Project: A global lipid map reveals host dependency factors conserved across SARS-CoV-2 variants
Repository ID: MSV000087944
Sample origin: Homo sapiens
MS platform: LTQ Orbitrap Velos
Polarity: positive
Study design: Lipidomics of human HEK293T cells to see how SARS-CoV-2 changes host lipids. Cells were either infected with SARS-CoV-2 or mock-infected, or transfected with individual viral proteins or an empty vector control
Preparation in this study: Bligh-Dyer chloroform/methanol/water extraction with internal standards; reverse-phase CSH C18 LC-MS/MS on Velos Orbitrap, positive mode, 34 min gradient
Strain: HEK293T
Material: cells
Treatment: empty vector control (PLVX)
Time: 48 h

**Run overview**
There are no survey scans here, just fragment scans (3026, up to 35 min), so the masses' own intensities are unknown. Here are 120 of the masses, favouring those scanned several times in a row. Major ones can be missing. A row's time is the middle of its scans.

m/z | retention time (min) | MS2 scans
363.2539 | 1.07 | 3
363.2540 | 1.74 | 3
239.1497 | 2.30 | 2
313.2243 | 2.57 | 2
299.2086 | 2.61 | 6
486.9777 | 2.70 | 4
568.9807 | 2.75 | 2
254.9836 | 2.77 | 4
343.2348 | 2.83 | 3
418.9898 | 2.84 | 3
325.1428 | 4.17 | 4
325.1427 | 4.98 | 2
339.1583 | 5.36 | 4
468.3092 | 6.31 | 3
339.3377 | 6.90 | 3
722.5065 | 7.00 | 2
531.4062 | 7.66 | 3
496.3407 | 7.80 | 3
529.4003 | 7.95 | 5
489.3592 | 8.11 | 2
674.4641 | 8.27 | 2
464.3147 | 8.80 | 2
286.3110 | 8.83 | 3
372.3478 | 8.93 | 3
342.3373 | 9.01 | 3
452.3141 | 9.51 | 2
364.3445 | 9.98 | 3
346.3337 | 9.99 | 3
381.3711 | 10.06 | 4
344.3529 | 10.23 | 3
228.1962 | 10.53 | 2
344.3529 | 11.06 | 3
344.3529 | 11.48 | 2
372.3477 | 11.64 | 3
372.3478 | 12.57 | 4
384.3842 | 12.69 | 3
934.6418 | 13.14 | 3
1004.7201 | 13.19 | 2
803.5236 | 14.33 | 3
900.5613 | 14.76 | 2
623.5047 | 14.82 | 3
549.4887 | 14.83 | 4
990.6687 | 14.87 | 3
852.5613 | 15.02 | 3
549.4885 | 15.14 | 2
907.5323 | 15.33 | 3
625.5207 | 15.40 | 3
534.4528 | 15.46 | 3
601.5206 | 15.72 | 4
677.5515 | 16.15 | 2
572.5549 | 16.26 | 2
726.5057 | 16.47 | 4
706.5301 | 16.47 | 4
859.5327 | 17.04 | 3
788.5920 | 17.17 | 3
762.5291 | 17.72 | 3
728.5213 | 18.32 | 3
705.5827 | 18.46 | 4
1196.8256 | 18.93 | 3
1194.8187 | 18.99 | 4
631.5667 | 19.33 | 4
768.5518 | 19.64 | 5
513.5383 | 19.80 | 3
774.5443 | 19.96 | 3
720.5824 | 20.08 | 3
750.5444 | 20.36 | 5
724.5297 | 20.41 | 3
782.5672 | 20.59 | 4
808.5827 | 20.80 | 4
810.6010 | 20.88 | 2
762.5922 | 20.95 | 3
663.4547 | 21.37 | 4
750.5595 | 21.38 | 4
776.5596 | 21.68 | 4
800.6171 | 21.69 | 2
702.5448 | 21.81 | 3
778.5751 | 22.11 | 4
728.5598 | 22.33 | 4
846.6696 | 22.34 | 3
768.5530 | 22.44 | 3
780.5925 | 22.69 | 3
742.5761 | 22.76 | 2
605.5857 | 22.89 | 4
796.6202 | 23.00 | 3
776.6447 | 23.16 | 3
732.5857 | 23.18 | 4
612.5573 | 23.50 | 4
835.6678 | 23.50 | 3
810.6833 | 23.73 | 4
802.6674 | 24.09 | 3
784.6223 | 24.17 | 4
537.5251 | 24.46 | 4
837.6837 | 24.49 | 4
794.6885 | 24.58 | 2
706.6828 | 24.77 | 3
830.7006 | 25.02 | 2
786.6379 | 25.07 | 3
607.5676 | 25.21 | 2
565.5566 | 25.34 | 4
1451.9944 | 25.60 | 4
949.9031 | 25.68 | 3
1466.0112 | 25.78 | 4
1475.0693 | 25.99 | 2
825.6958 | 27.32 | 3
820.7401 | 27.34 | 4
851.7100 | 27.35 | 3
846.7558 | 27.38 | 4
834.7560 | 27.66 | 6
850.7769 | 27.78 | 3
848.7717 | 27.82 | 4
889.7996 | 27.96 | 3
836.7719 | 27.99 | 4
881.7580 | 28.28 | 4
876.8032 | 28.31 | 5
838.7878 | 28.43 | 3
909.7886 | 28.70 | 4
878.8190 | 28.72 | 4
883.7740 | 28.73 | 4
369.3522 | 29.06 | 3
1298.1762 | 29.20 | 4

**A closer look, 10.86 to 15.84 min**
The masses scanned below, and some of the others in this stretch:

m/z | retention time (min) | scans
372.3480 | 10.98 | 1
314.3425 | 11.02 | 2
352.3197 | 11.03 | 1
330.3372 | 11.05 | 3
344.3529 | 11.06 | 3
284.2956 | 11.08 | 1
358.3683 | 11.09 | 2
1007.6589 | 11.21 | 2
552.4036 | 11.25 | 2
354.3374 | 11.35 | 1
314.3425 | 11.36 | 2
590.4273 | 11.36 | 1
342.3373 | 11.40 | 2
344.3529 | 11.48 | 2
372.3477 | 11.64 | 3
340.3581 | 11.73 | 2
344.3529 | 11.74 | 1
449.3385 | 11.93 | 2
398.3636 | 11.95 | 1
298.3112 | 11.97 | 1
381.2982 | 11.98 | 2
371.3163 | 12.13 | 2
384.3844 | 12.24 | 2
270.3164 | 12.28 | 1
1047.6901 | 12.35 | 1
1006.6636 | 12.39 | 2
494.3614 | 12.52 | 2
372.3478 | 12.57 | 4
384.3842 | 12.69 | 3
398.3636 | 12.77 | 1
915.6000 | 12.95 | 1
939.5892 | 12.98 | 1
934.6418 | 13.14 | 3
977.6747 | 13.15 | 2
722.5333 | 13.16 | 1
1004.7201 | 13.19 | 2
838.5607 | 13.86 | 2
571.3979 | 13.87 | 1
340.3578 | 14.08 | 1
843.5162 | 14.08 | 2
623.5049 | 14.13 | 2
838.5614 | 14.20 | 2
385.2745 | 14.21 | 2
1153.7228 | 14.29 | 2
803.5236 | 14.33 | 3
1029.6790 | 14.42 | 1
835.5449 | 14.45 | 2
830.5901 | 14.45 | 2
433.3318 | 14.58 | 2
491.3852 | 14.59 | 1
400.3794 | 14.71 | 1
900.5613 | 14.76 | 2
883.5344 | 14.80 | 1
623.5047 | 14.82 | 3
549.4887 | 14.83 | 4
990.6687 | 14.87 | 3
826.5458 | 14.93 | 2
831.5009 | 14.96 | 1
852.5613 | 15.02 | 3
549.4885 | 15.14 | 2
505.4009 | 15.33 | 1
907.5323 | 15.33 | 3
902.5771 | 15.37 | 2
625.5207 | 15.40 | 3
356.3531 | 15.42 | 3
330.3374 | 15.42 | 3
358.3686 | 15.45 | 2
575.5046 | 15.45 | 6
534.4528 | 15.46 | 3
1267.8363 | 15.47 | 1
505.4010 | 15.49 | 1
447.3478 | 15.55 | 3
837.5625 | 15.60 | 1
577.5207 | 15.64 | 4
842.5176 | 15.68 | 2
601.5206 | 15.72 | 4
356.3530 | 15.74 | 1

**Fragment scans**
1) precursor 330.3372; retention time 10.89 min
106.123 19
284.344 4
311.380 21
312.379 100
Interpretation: Ion formula probably C20H44NO2+. Some main peaks are unassigned, so the spectrum may be mixed.

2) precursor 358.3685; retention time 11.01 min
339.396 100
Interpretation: Ion formula probably C22H48NO2+.

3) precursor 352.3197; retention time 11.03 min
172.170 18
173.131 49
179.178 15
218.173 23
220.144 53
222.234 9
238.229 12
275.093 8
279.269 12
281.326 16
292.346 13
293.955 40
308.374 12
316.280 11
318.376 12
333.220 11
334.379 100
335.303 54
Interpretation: Ion formula probably C20H43NNaO2+. Another ion of the same compound would help confirm this. Some main peaks are unassigned, so the spectrum may be mixed.

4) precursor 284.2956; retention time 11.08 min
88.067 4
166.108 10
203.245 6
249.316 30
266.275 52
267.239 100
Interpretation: Ion formula probably C18H38NO+. Some main peaks are unassigned, so the spectrum may be mixed.

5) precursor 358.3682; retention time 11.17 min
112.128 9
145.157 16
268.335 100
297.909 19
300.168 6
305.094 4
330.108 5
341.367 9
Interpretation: Ion formula probably C22H48NO2+.

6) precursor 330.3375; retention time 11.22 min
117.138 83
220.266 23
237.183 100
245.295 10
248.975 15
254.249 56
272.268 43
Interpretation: Ion formula probably C20H44NO2+. Some main peaks are unassigned, so the spectrum may be mixed.

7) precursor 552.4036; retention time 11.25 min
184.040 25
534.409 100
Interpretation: Ion formula C28H59NO7P+; adduct and structure open. A better scan would help confirm this. Some main peaks are unassigned, so the spectrum may be mixed.

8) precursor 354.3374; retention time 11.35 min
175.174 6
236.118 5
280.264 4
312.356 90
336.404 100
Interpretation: Ion formula C22H44NO2+; adduct and structure open. A better scan would help confirm this. Some main peaks are unassigned, so the spectrum may be mixed.

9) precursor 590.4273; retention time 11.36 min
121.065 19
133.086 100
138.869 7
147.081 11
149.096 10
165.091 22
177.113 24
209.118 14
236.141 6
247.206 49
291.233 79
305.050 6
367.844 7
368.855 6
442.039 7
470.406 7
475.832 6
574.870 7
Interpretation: Tentatively CCCCCCCCCc1ccc(OCCOCCOCCOCCOCCOCCOCCOCCO)cc1 or a related isomer (C31H56O9, [M+NH4]+).
Peak assignments: m/z 291.233 C19H31O2+; m/z 247.206 C17H27O+; m/z 209.118 C12H17O3+; m/z 165.091 C10H13O2+; m/z 149.096 C10H13O+; m/z 147.081 C10H11O+; m/z 121.065 C8H9O+
Possible structures for C31H56O9 [M+NH4]+ (probability): CCCCCCCCCc1ccc(OCCOCCOCCOCCOCCOCCOCCOCCO)cc1 (33%); CCC(C)CCC(CC)c1ccc(OCCOCCOCCOCCOCCOCCOCCOCCO)cc1 (4%); CCCCCCC(C)(C)c1ccc(OCCOCCOCCOCCOCCOCCOCCOCCO)cc1 (4%); CCCCC(CCCC)c1ccc(OCCOCCOCCOCCOCCOCCOCCOCCO)cc1 (3%); not listed (56%)

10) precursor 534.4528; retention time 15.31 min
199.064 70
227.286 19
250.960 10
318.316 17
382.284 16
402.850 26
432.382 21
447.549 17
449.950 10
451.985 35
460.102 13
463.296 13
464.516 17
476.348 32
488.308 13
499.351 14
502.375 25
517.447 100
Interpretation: Ion formula probably C33H60NO4+. A better scan would help confirm this.

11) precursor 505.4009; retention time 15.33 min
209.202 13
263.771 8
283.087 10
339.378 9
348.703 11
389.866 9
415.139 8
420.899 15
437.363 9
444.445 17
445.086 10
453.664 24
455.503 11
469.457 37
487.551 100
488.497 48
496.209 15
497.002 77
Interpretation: Ion formula probably C30H53N2O4+. A better scan would help confirm this. Some main peaks are unassigned, so the spectrum may be mixed.

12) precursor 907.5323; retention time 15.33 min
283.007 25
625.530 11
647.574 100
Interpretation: C47H81NaO13P+; most likely C47H81O13P as [M+Na]+. No structure assigned. Class: Glycerophospholipids. A better scan would help confirm this.
Peak assignments: m/z 647.574 C43H76NaO2+; m/z 625.530 C36H75NaO4P+

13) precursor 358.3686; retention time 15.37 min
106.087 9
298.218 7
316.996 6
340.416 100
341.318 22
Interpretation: Ion formula probably C22H48NO2+.

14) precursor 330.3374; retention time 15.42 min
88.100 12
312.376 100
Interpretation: Ion formula probably C20H44NO2+. Some main peaks are unassigned, so the spectrum may be mixed.

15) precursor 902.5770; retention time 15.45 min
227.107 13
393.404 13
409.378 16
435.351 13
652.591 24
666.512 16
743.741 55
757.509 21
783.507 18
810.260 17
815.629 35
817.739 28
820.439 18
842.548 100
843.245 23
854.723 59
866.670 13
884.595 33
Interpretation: Elutes with scan 12, and together they fit one molecule, C47H81O13P, as [M+Na]+ there and [M+NH4]+ here. That would make the ion C47H85NO13P+.

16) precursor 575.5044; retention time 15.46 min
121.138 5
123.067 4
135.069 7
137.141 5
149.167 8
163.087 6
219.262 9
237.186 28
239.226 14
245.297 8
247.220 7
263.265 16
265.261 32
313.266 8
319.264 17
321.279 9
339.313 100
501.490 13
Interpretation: Ion formula probably C37H67O4+. A better scan would help confirm this. Some main peaks are unassigned, so the spectrum may be mixed.

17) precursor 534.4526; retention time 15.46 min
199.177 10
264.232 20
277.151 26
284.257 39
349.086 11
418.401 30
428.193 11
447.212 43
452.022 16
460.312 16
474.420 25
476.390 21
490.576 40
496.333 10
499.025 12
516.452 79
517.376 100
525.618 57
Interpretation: Ion formula C33H60NO4+; adduct and structure open. A better scan would help confirm this. Some main peaks are unassigned, so the spectrum may be mixed.

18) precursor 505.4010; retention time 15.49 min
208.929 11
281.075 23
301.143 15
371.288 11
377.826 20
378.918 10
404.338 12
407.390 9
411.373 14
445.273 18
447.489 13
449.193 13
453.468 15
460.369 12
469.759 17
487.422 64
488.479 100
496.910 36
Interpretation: Ion formula probably C30H53N2O4+. A better scan would help confirm this. Some main peaks are unassigned, so the spectrum may be mixed.

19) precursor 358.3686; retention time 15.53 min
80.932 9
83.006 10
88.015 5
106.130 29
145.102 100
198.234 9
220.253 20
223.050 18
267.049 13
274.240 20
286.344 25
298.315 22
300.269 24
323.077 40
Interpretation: Ion formula probably C22H48NO2+. Some main peaks are unassigned, so the spectrum may be mixed.

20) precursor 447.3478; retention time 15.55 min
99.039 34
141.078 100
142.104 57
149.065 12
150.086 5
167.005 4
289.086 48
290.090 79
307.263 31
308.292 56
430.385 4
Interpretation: Ion formula C28H47O4+; adduct and structure open. A better scan would help confirm this. Some main peaks are unassigned, so the spectrum may be mixed.

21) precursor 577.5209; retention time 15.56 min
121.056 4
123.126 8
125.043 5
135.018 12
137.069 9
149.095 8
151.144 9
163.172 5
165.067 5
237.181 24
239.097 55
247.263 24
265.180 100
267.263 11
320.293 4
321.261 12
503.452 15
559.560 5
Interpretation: Ion formula C37H69O4+; adduct and structure open. A better scan would help confirm this. Some main peaks are unassigned, so the spectrum may be mixed.

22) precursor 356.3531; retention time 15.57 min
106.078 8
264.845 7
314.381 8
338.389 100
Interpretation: Ion formula C22H46NO2+; adduct and structure open. A better scan would help confirm this. Some main peaks are unassigned, so the spectrum may be mixed.

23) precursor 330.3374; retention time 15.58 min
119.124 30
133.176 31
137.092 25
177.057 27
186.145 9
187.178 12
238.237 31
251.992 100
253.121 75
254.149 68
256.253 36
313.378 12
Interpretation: Ion formula probably C20H44NO2+. A better scan would help confirm this. Some main peaks are unassigned, so the spectrum may be mixed.

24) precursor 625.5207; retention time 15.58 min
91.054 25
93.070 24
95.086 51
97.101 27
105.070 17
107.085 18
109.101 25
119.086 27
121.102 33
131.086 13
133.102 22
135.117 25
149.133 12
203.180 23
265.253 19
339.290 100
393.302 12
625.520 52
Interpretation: C41H69O4+; most likely C41H70O5 as [M+H-H2O]+. No structure assigned. Class: Glycerolipids.
Peak assignments: m/z 625.520 C41H69O4+ (precursor); m/z 393.302 C24H41O4+; m/z 339.290 C21H39O3+; m/z 265.253 C18H33O+; m/z 203.180 C15H23+; m/z 149.133 C11H17+; m/z 135.117 C10H15+; m/z 133.102 C10H13+; m/z 131.086 C10H11+; m/z 121.102 C9H13+; m/z 119.086 C9H11+; m/z 109.101 C8H13+; m/z 107.085 C8H11+; m/z 105.070 C8H9+; m/z 97.101 C7H13+; m/z 95.086 C7H11+; m/z 93.070 C7H9+; m/z 91.054 C7H7+

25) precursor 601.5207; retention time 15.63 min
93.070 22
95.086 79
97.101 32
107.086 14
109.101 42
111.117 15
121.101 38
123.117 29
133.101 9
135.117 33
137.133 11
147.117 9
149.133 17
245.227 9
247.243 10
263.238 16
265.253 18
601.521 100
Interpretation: C39H69O4+; most likely C39H70O5 as [M+H-H2O]+. No structure assigned.
Peak assignments: m/z 601.521 C39H69O4+ (precursor); m/z 265.253 C18H33O+; m/z 263.238 C18H31O+; m/z 247.243 C18H31+; m/z 245.227 C18H29+; m/z 149.133 C11H17+; m/z 147.117 C11H15+; m/z 137.133 C10H17+; m/z 135.117 C10H15+; m/z 133.101 C10H13+; m/z 123.117 C9H15+; m/z 121.101 C9H13+; m/z 111.117 C8H15+; m/z 109.101 C8H13+; m/z 107.086 C8H11+; m/z 97.101 C7H13+; m/z 95.086 C7H11+; m/z 93.070 C7H9+

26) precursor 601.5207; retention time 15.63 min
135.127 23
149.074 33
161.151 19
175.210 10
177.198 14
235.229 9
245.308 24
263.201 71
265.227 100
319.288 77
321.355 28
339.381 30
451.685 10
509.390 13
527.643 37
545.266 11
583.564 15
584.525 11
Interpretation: Ion formula probably C39H69O4+. A better scan would help confirm this. Some main peaks are unassigned, so the spectrum may be mixed.

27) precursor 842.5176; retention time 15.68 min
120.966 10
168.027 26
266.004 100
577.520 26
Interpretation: Ion formula probably C42H78NNaO12P+.
Peak assignments: m/z 577.520 C37H69O4+; m/z 266.004 C5H10NNaO8P+; m/z 168.027 C5H7NNaO4+

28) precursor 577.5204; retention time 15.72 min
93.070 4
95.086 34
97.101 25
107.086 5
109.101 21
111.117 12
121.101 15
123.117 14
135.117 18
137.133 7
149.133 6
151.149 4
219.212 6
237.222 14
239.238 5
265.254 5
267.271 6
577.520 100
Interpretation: C37H69O4+; most likely C37H70O5 as [M+H-H2O]+. No structure assigned. Class: Glycerolipids.
Peak assignments: m/z 577.520 C37H69O4+ (precursor); m/z 265.254 C18H33O+; m/z 239.238 C16H31O+; m/z 237.222 C16H29O+; m/z 151.149 C11H19+; m/z 149.133 C11H17+; m/z 137.133 C10H17+; m/z 135.117 C10H15+; m/z 123.117 C9H15+; m/z 121.101 C9H13+; m/z 111.117 C8H15+; m/z 109.101 C8H13+; m/z 107.086 C8H11+; m/z 97.101 C7H13+; m/z 95.086 C7H11+; m/z 93.070 C7H9+

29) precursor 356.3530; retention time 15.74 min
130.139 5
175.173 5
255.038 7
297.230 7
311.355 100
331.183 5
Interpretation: Ion formula C22H46NO2+; adduct and structure open. Class: Carboxylic acids and derivatives.

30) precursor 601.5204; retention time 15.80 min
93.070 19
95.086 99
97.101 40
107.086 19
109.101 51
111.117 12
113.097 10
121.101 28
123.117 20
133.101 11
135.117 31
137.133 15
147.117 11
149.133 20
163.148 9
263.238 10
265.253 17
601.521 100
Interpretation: C39H69O4+; most likely C39H70O5 as [M+H-H2O]+. No structure assigned.
Peak assignments: m/z 601.521 C39H69O4+ (precursor); m/z 265.253 C18H33O+; m/z 263.238 C18H31O+; m/z 163.148 C12H19+; m/z 149.133 C11H17+; m/z 147.117 C11H15+; m/z 137.133 C10H17+; m/z 135.117 C10H15+; m/z 133.101 C10H13+; m/z 123.117 C9H15+; m/z 121.101 C9H13+; m/z 113.097 C7H13O+; m/z 111.117 C8H15+; m/z 109.101 C8H13+; m/z 107.086 C8H11+; m/z 97.101 C7H13+; m/z 95.086 C7H11+; m/z 93.070 C7H9+

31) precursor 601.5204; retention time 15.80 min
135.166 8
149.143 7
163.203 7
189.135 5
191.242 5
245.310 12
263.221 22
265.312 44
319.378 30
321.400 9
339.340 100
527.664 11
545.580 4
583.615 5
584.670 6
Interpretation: Ion formula probably C39H69O4+. A better scan would help confirm this. Some main peaks are unassigned, so the spectrum may be mixed.

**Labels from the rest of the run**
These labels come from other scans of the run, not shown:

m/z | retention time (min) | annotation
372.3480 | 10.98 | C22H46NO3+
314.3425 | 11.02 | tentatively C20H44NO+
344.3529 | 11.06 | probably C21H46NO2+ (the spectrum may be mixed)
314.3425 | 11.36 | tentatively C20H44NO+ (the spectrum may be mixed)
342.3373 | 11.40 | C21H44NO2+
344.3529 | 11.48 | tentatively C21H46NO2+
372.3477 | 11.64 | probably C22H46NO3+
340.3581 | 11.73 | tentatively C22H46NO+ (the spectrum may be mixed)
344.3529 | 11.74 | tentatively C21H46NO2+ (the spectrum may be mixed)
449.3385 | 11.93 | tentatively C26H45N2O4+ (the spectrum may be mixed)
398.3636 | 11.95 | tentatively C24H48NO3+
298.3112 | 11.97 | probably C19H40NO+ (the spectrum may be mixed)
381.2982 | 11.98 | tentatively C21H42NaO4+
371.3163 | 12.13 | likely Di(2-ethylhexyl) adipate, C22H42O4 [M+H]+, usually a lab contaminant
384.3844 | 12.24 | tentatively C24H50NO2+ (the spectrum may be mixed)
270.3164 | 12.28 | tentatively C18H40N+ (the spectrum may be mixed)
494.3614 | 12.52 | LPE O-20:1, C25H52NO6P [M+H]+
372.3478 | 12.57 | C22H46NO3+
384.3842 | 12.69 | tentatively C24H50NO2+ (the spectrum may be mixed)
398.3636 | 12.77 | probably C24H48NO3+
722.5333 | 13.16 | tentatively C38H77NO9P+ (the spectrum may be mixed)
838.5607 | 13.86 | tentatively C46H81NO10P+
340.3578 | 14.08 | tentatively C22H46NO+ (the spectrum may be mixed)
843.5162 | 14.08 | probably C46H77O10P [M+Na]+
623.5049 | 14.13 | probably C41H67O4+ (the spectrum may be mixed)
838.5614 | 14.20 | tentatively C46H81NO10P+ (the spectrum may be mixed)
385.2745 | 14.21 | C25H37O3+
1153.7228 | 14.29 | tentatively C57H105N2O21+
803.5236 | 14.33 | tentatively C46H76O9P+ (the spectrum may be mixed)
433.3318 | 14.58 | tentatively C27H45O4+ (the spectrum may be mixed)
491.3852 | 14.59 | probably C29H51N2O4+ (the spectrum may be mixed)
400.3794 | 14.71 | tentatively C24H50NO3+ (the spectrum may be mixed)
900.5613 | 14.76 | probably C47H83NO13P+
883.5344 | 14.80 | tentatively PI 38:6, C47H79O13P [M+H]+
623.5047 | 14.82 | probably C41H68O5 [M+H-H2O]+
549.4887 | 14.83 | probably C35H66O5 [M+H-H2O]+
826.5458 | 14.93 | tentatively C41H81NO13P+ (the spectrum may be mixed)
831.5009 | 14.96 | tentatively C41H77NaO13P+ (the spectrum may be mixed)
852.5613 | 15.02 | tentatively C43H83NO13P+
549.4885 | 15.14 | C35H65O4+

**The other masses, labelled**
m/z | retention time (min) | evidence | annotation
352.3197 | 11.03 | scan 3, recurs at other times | tentatively C20H43NNaO2+ (the spectrum may be mixed) (perhaps background, or a peak's tail)
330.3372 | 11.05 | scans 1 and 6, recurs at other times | tentatively C20H44NO2+ (the spectrum may be mixed) (perhaps background, or a peak's tail)
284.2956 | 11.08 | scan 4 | tentatively C18H38NO+ (the spectrum may be mixed)
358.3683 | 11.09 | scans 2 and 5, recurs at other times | tentatively C22H48NO2+ (perhaps background, or a peak's tail)
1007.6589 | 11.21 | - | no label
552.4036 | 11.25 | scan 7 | probably C28H59NO7P+ (the spectrum may be mixed)
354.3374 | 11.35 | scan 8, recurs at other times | probably C22H44NO2+ (the spectrum may be mixed) (perhaps background, or a peak's tail)
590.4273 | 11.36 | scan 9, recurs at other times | tentatively CCCCCCCCCc1ccc(OCCOCCOCCOCCOCCOCCOCCOCCO)cc1 or an isomer, C31H56O9 [M+NH4]+, usually a lab contaminant (perhaps background, or a peak's tail)
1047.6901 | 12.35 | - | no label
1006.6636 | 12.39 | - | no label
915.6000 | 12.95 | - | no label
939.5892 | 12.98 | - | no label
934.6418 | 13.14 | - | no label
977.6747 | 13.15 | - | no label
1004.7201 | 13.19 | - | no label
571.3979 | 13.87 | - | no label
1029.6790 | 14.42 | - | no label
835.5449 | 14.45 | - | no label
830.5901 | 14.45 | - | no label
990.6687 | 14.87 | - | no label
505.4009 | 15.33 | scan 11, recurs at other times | tentatively C30H53N2O4+ (the spectrum may be mixed) (perhaps background, or a peak's tail)
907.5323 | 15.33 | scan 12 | probably C47H81O13P [M+Na]+
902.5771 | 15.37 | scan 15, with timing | probably [M+NH4]+ of the molecule that gives 907.5323 (C47H81O13P)
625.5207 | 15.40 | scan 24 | probably C41H70O5 [M+H-H2O]+
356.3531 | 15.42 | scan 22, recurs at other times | probably C22H46NO2+ (the spectrum may be mixed) (perhaps background, or a peak's tail)
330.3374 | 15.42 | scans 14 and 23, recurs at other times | tentatively C20H44NO2+ (the spectrum may be mixed) (perhaps background, or a peak's tail)
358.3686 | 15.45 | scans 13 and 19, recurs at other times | tentatively C22H48NO2+ (perhaps background, or a peak's tail)
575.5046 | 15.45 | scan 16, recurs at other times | tentatively C37H67O4+ (the spectrum may be mixed) (perhaps background, or a peak's tail)
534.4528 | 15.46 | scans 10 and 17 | tentatively C33H60NO4+
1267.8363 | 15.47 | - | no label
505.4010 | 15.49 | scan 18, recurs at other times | tentatively C30H53N2O4+ (the spectrum may be mixed) (perhaps background, or a peak's tail)
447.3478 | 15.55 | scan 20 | probably C28H47O4+ (the spectrum may be mixed)
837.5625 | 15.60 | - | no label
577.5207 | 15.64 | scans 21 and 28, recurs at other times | probably C37H70O5 [M+H-H2O]+ (perhaps background, or a peak's tail)
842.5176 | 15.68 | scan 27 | tentatively C42H78NNaO12P+
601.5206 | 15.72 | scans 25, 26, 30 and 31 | probably C39H70O5 [M+H-H2O]+
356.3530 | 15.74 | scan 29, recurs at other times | C22H46NO2+ (perhaps background, or a peak's tail)

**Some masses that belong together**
- At 15.33 min, 2 masses probably come from one molecule, C47H81O13P: 907.5323 [M+Na]+ and 902.5771 [M+NH4]+.